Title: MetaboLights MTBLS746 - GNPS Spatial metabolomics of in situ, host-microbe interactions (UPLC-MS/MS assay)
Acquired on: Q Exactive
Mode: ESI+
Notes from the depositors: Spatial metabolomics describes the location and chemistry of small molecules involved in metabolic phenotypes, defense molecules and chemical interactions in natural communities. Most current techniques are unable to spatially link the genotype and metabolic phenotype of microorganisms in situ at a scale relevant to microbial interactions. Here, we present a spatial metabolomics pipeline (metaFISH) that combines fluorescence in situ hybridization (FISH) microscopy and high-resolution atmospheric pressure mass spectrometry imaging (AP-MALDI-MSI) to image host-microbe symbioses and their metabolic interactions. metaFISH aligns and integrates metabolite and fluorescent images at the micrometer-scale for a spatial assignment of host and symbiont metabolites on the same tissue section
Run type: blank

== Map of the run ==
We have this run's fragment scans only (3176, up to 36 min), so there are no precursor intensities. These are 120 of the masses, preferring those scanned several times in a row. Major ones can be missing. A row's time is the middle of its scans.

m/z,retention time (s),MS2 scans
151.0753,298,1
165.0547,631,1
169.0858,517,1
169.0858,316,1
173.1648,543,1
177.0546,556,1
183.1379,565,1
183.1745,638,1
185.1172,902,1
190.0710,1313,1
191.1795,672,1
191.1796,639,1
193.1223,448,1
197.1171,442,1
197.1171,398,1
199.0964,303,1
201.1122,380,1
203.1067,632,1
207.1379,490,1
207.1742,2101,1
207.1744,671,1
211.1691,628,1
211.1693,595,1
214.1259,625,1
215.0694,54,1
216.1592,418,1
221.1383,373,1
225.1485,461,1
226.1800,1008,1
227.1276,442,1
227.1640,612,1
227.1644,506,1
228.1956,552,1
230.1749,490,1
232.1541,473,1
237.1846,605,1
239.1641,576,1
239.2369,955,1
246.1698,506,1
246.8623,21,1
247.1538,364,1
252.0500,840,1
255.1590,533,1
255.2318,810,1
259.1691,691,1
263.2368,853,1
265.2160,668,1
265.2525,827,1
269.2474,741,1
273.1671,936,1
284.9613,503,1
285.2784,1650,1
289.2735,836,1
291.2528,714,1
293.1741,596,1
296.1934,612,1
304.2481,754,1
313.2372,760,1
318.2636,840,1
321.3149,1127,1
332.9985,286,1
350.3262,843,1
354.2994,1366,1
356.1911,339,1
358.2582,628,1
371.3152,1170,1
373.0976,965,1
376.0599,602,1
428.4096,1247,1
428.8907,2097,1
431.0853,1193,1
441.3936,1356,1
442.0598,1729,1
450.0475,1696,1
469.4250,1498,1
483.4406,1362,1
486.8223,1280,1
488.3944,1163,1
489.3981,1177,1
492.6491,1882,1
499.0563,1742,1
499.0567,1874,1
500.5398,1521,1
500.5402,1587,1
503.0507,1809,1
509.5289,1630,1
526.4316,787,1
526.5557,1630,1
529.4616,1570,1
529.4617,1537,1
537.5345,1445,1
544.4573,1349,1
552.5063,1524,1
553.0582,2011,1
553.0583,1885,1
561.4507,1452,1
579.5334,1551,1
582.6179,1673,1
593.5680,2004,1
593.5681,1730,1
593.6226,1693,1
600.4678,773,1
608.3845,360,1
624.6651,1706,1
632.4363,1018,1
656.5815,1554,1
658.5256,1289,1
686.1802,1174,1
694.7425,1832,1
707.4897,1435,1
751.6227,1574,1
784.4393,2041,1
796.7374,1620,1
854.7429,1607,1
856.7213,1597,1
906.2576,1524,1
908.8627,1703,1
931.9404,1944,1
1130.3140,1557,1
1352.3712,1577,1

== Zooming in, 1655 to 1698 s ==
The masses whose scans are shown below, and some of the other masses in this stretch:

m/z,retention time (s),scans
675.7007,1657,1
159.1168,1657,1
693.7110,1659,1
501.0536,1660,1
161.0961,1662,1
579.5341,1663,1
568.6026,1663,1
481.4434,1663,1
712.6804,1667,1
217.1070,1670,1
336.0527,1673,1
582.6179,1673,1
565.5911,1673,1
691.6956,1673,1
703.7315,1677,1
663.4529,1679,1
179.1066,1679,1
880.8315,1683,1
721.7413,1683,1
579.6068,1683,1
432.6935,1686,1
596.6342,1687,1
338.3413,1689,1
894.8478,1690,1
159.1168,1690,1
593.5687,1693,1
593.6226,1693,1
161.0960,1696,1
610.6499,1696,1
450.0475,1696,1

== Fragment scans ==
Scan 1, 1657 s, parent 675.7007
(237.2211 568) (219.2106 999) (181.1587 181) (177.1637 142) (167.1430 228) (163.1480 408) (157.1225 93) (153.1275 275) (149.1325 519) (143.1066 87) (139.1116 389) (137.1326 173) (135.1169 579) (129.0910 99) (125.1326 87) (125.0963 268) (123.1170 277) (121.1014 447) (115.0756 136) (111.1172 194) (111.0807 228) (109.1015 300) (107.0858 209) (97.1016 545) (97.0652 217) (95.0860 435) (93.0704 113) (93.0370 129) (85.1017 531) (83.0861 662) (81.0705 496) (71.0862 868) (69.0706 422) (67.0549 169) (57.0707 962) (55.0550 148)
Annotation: Level 4: C46H90O2 | [M+H]+.
Assigned peaks: 55.0550 C4H7+; 57.0707 C4H9+; 67.0549 C5H7+; 69.0706 C5H9+; 71.0862 C5H11+; 81.0705 C6H9+; 83.0861 C6H11+; 85.1017 C6H13+; 93.0704 C7H9+; 95.0860 C7H11+; 97.0652 C6H9O+; 97.1016 C7H13+; 107.0858 C8H11+; 109.1015 C8H13+; 111.0807 C7H11O+; 111.1172 C8H15+; 115.0756 C6H11O2+; 121.1014 C9H13+; 123.1170 C9H15+; 125.0963 C8H13O+; 125.1326 C9H17+; 129.0910 C7H13O2+; 135.1169 C10H15+; 137.1326 C10H17+; 139.1116 C9H15O+; 143.1066 C8H15O2+; 149.1325 C11H17+; 153.1275 C10H17O+; 157.1225 C9H17O2+; 163.1480 C12H19+; 167.1430 C11H19O+; 177.1637 C13H21+; 181.1587 C12H21O+; 219.2106 C16H27+; 237.2211 C16H29O+

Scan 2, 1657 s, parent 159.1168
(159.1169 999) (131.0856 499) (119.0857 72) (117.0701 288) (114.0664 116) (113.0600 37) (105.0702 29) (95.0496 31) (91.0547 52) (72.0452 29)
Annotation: The ion is C12H15+.
Assigned peaks: 91.0547 C7H7+ (C5H8 lost); 105.0702 C8H9+ (C4H6 lost); 117.0701 C9H9+ (C3H6 lost); 119.0857 C9H11+ (C3H4 lost); 131.0856 C10H11+ (C2H4 lost); 159.1169 C12H15+ precursor

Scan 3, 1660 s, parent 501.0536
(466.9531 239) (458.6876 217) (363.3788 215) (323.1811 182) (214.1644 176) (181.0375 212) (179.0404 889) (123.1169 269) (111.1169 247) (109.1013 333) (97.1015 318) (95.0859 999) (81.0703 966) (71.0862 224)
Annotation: Small ions: 123.1169 C9H15+, 111.1169 C8H15+, 109.1013 C8H13+, 97.1015 C7H13+, 95.0859 C7H11+, 81.0703 C6H9+, 71.0862 C5H11+.

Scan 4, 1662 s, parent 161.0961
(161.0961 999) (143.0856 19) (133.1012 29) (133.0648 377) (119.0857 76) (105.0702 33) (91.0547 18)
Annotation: The ion is C11H13O+.
Assigned peaks: 91.0547 C7H7+ (C4H6O lost); 105.0702 C8H9+ (C3H4O lost); 119.0857 C9H11+ (C2H2O lost); 133.0648 C9H9O+ (C2H4 lost); 133.1012 C10H13+ (CO lost); 143.0856 C11H11+ (H2O lost); 161.0961 C11H13O+ precursor

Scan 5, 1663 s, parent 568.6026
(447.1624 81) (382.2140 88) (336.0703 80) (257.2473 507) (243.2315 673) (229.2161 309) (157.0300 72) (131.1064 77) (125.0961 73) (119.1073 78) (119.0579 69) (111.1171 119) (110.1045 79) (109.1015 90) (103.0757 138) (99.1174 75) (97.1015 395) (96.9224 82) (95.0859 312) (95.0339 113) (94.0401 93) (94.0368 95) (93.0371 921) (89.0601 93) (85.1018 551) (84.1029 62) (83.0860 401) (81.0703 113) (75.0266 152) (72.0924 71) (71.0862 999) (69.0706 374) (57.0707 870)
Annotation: Ion C37H78NO2+, likely [M+NH4]+ of C37H74O2; structure open. Likely class: Fatty Acyls.
Assigned peaks: 57.0707 C4H9+; 69.0706 C5H9+; 71.0862 C5H11+; 81.0703 C6H9+; 83.0860 C6H11+; 85.1018 C6H13+; 95.0859 C7H11+; 97.1015 C7H13+; 99.1174 C7H15+; 103.0757 C5H11O2+; 109.1015 C8H13+; 111.1171 C8H15+; 119.1073 C6H15O2+; 125.0961 C8H13O+; 131.1064 C7H15O2+; 229.2161 C14H29O2+; 243.2315 C15H31O2+; 257.2473 C16H33O2+

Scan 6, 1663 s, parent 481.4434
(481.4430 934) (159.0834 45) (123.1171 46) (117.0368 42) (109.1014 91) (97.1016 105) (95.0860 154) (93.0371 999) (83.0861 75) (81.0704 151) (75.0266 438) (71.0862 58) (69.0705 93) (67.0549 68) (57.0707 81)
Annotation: Small ions: 109.1014 C8H13+, 97.1016 C7H13+, 95.0860 C7H11+, 83.0861 C6H11+, 81.0704 C6H9+, 71.0862 C5H11+, 69.0705 C5H9+, 67.0549 C5H7+, 57.0707 C4H9+. Ranked ion formulas (unconfirmed): C31H61OS+, score 0.47.

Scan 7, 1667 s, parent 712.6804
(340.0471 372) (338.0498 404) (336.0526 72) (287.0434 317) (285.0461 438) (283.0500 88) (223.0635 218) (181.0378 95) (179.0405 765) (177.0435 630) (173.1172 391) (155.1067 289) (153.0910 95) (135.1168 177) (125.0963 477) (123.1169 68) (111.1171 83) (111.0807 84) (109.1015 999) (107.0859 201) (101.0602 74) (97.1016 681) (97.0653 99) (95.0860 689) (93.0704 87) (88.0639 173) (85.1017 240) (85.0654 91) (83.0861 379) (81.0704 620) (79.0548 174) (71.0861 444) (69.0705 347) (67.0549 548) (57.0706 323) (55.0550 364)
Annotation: Best ion formula, uncertain: C44H90NO5+.
Assigned peaks: 55.0550 C4H7+; 57.0706 C4H9+; 67.0549 C5H7+; 69.0705 C5H9+; 71.0861 C5H11+; 79.0548 C6H7+; 81.0704 C6H9+; 83.0861 C6H11+; 85.0654 C5H9O+; 85.1017 C6H13+; 93.0704 C7H9+; 95.0860 C7H11+; 97.0653 C6H9O+; 97.1016 C7H13+; 101.0602 C5H9O2+; 107.0859 C8H11+; 109.1015 C8H13+; 111.0807 C7H11O+; 111.1171 C8H15+; 123.1169 C9H15+; 125.0963 C8H13O+; 135.1168 C10H15+; 153.0910 C9H13O2+; 155.1067 C9H15O2+; 173.1172 C9H17O3+

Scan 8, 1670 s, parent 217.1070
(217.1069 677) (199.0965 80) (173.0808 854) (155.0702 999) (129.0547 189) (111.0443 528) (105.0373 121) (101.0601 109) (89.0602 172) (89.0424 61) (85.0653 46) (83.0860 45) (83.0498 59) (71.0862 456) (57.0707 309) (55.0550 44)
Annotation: The ion is C10H17O5+.
Assigned peaks: 55.0550 C4H7+; 57.0707 C4H9+; 71.0862 C5H11+; 83.0498 C5H7O+; 83.0860 C6H11+; 85.0653 C5H9O+; 89.0602 C4H9O2+; 101.0601 C5H9O2+; 111.0443 C6H7O2+; 129.0547 C6H9O3+ (C4H8O2 lost); 155.0702 C8H11O3+ (C2H6O2 lost); 173.0808 C8H13O4+ (C2H4O lost); 199.0965 C10H15O4+ (H2O lost); 217.1069 C10H17O5+ precursor

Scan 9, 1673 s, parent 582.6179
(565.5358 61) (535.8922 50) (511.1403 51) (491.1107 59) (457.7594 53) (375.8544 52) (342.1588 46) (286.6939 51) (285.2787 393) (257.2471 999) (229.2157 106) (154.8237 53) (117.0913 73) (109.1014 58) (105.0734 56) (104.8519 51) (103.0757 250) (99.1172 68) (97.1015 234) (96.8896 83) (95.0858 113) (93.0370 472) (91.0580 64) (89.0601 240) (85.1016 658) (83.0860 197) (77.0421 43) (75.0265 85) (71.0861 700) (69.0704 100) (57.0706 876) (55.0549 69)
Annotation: Ion C38H80NO2+, likely [M+NH4]+ of C38H76O2; structure open. Likely class: Fatty Acyls.
Assigned peaks: 55.0549 C4H7+; 57.0706 C4H9+; 69.0704 C5H9+; 71.0861 C5H11+; 83.0860 C6H11+; 85.1016 C6H13+; 95.0858 C7H11+; 97.1015 C7H13+; 99.1172 C7H15+; 103.0757 C5H11O2+; 109.1014 C8H13+; 117.0913 C6H13O2+; 257.2471 C16H33O2+; 285.2787 C18H37O2+

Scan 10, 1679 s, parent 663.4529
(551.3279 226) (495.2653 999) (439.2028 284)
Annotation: Neutral formula C42H63O4P ([M+H]+); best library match Tris(2,4-di-tert-butylphenyl)phosphate, SMILES CC(C)(C)c1ccc(OP(=O)(Oc2ccc(C(C)(C)C)cc2C(C)(C)C)Oc2ccc(C(C)(C)C)cc2C(C)(C)C)c(C(C)(C)C)c1. Belongs to Organic acids and derivatives / Organic phosphoric acids and derivatives.
Assigned peaks: 439.2028 C26H32O4P+; 495.2653 C30H40O4P+; 551.3279 C34H48O4P+

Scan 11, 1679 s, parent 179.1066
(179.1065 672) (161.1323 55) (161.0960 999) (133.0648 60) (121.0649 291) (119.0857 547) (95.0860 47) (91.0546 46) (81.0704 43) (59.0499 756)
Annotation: Ion C11H15O2+, likely [M+H]+ of C11H14O2; structure open. Likely class: Organooxygen compounds.
Structure candidates for C11H14O2 [M+H]+, most likely first: 0.31 1-[4-(2-hydroxypropan-2-yl)phenyl]ethanone, CC(=O)c1ccc(C(C)(C)O)cc1; 0.08 1-[3-(2-hydroxypropan-2-yl)phenyl]ethanone, CC(=O)c1cccc(C(C)(C)O)c1; 0.61 none of these
Assigned peaks: 59.0499 C3H7O+; 81.0704 C6H9+ (C5H6O2 lost); 91.0546 C7H7+ (C4H8O2 lost); 95.0860 C7H11+ (C4H4O2 lost); 119.0857 C9H11+ (C2H4O2 lost); 121.0649 C8H9O+ (C3H6O lost); 133.0648 C9H9O+ (C2H6O lost); 161.0960 C11H13O+ (H2O lost); 179.1065 C11H15O2+ precursor

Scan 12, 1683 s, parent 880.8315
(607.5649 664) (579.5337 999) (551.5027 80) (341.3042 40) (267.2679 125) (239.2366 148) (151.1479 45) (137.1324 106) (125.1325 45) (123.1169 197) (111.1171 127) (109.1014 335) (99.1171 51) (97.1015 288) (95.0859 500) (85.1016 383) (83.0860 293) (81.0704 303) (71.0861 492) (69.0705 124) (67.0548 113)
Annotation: triacylglycerol; TG 52:0; C55H106O6; [M+NH4]+.
Assigned peaks: 67.0548 C5H7+; 69.0705 C5H9+; 71.0861 C5H11+; 81.0704 C6H9+; 83.0860 C6H11+; 85.1016 C6H13+; 95.0859 C7H11+; 97.1015 C7H13+; 99.1171 C7H15+; 109.1014 C8H13+; 111.1171 C8H15+; 123.1169 C9H15+; 125.1325 C9H17+; 137.1324 C10H17+; 151.1479 C11H19+; 239.2366 C16H31O+; 267.2679 C18H35O+; 551.5027 C35H67O4+; 579.5337 C37H71O4+

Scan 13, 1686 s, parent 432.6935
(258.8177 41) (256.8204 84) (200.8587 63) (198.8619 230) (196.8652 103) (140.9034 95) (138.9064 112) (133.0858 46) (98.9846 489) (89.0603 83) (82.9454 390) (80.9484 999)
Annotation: Likely inorganic or metal-containing ion.

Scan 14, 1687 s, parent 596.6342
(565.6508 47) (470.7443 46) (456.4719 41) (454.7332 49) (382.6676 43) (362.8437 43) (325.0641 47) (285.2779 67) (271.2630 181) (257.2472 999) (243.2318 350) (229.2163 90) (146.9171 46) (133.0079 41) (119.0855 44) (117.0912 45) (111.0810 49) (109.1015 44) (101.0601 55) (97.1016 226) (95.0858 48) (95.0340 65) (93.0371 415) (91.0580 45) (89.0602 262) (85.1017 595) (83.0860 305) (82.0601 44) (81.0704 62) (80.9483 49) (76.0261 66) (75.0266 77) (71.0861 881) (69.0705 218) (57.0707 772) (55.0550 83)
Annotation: Ion C39H82NO2+, likely [M+NH4]+ of C39H78O2; structure open.
Assigned peaks: 55.0550 C4H7+; 57.0707 C4H9+; 69.0705 C5H9+; 71.0861 C5H11+; 81.0704 C6H9+; 83.0860 C6H11+; 85.1017 C6H13+; 95.0858 C7H11+; 97.1016 C7H13+; 101.0601 C5H9O2+; 109.1015 C8H13+; 111.0810 C7H11O+; 117.0912 C6H13O2+; 229.2163 C14H29O2+; 243.2318 C15H31O2+; 257.2472 C16H33O2+; 271.2630 C17H35O2+

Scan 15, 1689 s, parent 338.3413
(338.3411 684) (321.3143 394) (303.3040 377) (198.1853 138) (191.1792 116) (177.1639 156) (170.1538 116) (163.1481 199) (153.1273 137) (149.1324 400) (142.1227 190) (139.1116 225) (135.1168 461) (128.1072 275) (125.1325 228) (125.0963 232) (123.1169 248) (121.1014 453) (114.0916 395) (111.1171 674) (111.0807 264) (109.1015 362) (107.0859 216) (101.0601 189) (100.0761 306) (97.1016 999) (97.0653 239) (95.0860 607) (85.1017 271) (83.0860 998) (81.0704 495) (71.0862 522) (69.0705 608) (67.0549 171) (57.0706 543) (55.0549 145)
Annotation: [M+H]+ of FA 22:1 amide, C22H43NO; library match, given at the level the spectrum supports. Compound class: fatty acid amide.
Assigned peaks: 57.0706 C4H9+; 67.0549 C5H7+; 69.0705 C5H9+; 71.0862 C5H11+; 81.0704 C6H9+; 83.0860 C6H11+; 85.1017 C6H13+; 95.0860 C7H11+; 97.0653 C6H9O+; 97.1016 C7H13+; 100.0761 C5H10NO+; 107.0859 C8H11+; 109.1015 C8H13+; 111.0807 C7H11O+; 111.1171 C8H15+; 114.0916 C6H12NO+; 121.1014 C9H13+; 123.1169 C9H15+; 125.0963 C8H13O+; 125.1325 C9H17+; 128.1072 C7H14NO+; 135.1168 C10H15+; 139.1116 C9H15O+; 142.1227 C8H16NO+; 149.1324 C11H17+; 153.1273 C10H17O+; 163.1481 C12H19+; 170.1538 C10H20NO+; 177.1639 C13H21+; 198.1853 C12H24NO+; 338.3411 C22H44NO+ precursor

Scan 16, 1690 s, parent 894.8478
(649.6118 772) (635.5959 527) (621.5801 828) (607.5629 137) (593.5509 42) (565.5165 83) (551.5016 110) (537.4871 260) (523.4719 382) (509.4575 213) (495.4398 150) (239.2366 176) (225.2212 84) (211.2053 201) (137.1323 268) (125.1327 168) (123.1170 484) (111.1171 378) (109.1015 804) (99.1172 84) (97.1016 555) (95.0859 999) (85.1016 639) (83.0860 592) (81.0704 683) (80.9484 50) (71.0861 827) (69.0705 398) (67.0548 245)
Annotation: triacylglycerol; TG 53:0; C56H108O6; [M+NH4]+.
Assigned peaks: 67.0548 C5H7+; 69.0705 C5H9+; 71.0861 C5H11+; 81.0704 C6H9+; 83.0860 C6H11+; 85.1016 C6H13+; 95.0859 C7H11+; 97.1016 C7H13+; 99.1172 C7H15+; 109.1015 C8H13+; 111.1171 C8H15+; 123.1170 C9H15+; 125.1327 C9H17+; 137.1323 C10H17+; 211.2053 C14H27O+; 225.2212 C15H29O+; 239.2366 C16H31O+; 509.4575 C32H61O4+; 523.4719 C33H63O4+; 537.4871 C34H65O4+; 593.5509 C38H73O4+; 649.6118 C42H81O4+

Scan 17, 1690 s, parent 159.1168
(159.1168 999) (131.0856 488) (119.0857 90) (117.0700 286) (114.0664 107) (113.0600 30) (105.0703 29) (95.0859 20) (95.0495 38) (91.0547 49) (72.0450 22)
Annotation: The ion is C12H15+.
Assigned peaks: 91.0547 C7H7+ (C5H8 lost); 95.0859 C7H11+ (C5H4 lost); 105.0703 C8H9+ (C4H6 lost); 117.0700 C9H9+ (C3H6 lost); 119.0857 C9H11+ (C3H4 lost); 131.0856 C10H11+ (C2H4 lost); 159.1168 C12H15+ precursor

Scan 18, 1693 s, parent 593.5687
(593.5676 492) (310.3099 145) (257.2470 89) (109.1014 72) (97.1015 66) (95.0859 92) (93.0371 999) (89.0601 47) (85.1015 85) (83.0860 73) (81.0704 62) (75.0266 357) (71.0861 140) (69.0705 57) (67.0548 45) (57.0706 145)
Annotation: Small ions: 109.1014 C8H13+, 97.1015 C7H13+, 95.0859 C7H11+, 85.1015 C6H13+, 83.0860 C6H11+, 81.0704 C6H9+, 71.0861 C5H11+, 69.0705 C5H9+, 57.0706 C4H9+. Ranked ion formulas (unconfirmed): C39H77OS+, score 0.43.

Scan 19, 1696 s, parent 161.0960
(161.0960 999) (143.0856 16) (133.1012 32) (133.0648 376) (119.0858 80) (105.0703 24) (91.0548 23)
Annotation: The ion is C11H13O+.
Assigned peaks: 91.0548 C7H7+ (C4H6O lost); 105.0703 C8H9+ (C3H4O lost); 119.0858 C9H11+ (C2H2O lost); 133.0648 C9H9O+ (C2H4 lost); 133.1012 C10H13+ (CO lost); 143.0856 C11H11+ (H2O lost); 161.0960 C11H13O+ precursor

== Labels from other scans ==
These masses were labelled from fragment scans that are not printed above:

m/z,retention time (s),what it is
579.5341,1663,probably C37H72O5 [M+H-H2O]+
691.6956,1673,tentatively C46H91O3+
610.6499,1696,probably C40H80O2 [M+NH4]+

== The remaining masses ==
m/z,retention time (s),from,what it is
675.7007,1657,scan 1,probably C46H90O2 [M+H]+
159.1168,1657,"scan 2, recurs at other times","C12H15+ (perhaps background, or a peak's tail)"
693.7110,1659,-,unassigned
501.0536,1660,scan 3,unassigned
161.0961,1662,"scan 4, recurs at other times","C11H13O+ (perhaps background, or a peak's tail)"
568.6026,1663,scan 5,probably C37H74O2 [M+NH4]+
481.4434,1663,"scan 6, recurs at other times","unassigned (perhaps background, or a peak's tail)"
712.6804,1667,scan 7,tentatively C44H90NO5+
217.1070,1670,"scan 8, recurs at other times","C10H17O5+ (perhaps background, or a peak's tail)"
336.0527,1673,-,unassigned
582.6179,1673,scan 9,probably C38H76O2 [M+NH4]+
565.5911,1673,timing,probably [M+H]+ of the molecule that gives 582.6179 (C38H76O2)
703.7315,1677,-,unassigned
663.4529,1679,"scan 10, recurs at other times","putatively Tris(2,4-di-tert-butylphenyl)phosphate, C42H63O4P [M+H]+, usually a lab contaminant (perhaps background, or a peak's tail)"
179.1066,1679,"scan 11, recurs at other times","probably C11H14O2 [M+H]+ (perhaps background, or a peak's tail)"
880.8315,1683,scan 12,"TG 52:0, C55H106O6 [M+NH4]+"
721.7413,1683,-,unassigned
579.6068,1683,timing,probably [M+H]+ of the molecule that gives 596.6342 (C39H78O2)
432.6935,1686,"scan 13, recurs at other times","probably an inorganic or metal-containing ion (perhaps background, or a peak's tail)"
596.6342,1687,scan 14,probably C39H78O2 [M+NH4]+
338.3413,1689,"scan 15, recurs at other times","putatively FA 22:1 amide, C22H43NO [M+H]+, usually a lab contaminant (perhaps background, or a peak's tail)"
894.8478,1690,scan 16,"TG 53:0, C56H108O6 [M+NH4]+"
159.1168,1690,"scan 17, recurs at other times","C12H15+ (perhaps background, or a peak's tail)"
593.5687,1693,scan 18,unassigned
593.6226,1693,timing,probably [M+H]+ of the molecule that gives 610.6499 (C40H80O2)
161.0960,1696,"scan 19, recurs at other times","C11H13O+ (perhaps background, or a peak's tail)"
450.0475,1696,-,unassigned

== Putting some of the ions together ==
- At 1673 s, 2 masses probably come from one molecule, C38H76O2: 582.6179 [M+NH4]+ and 565.5911 [M+H]+.
- At 1687 s, 2 masses probably come from one molecule, C39H78O2: 596.6342 [M+NH4]+ and 579.6068 [M+H]+.
- At 1696 s, 2 masses probably come from one molecule, C40H80O2: 610.6499 [M+NH4]+ and 593.6226 [M+H]+.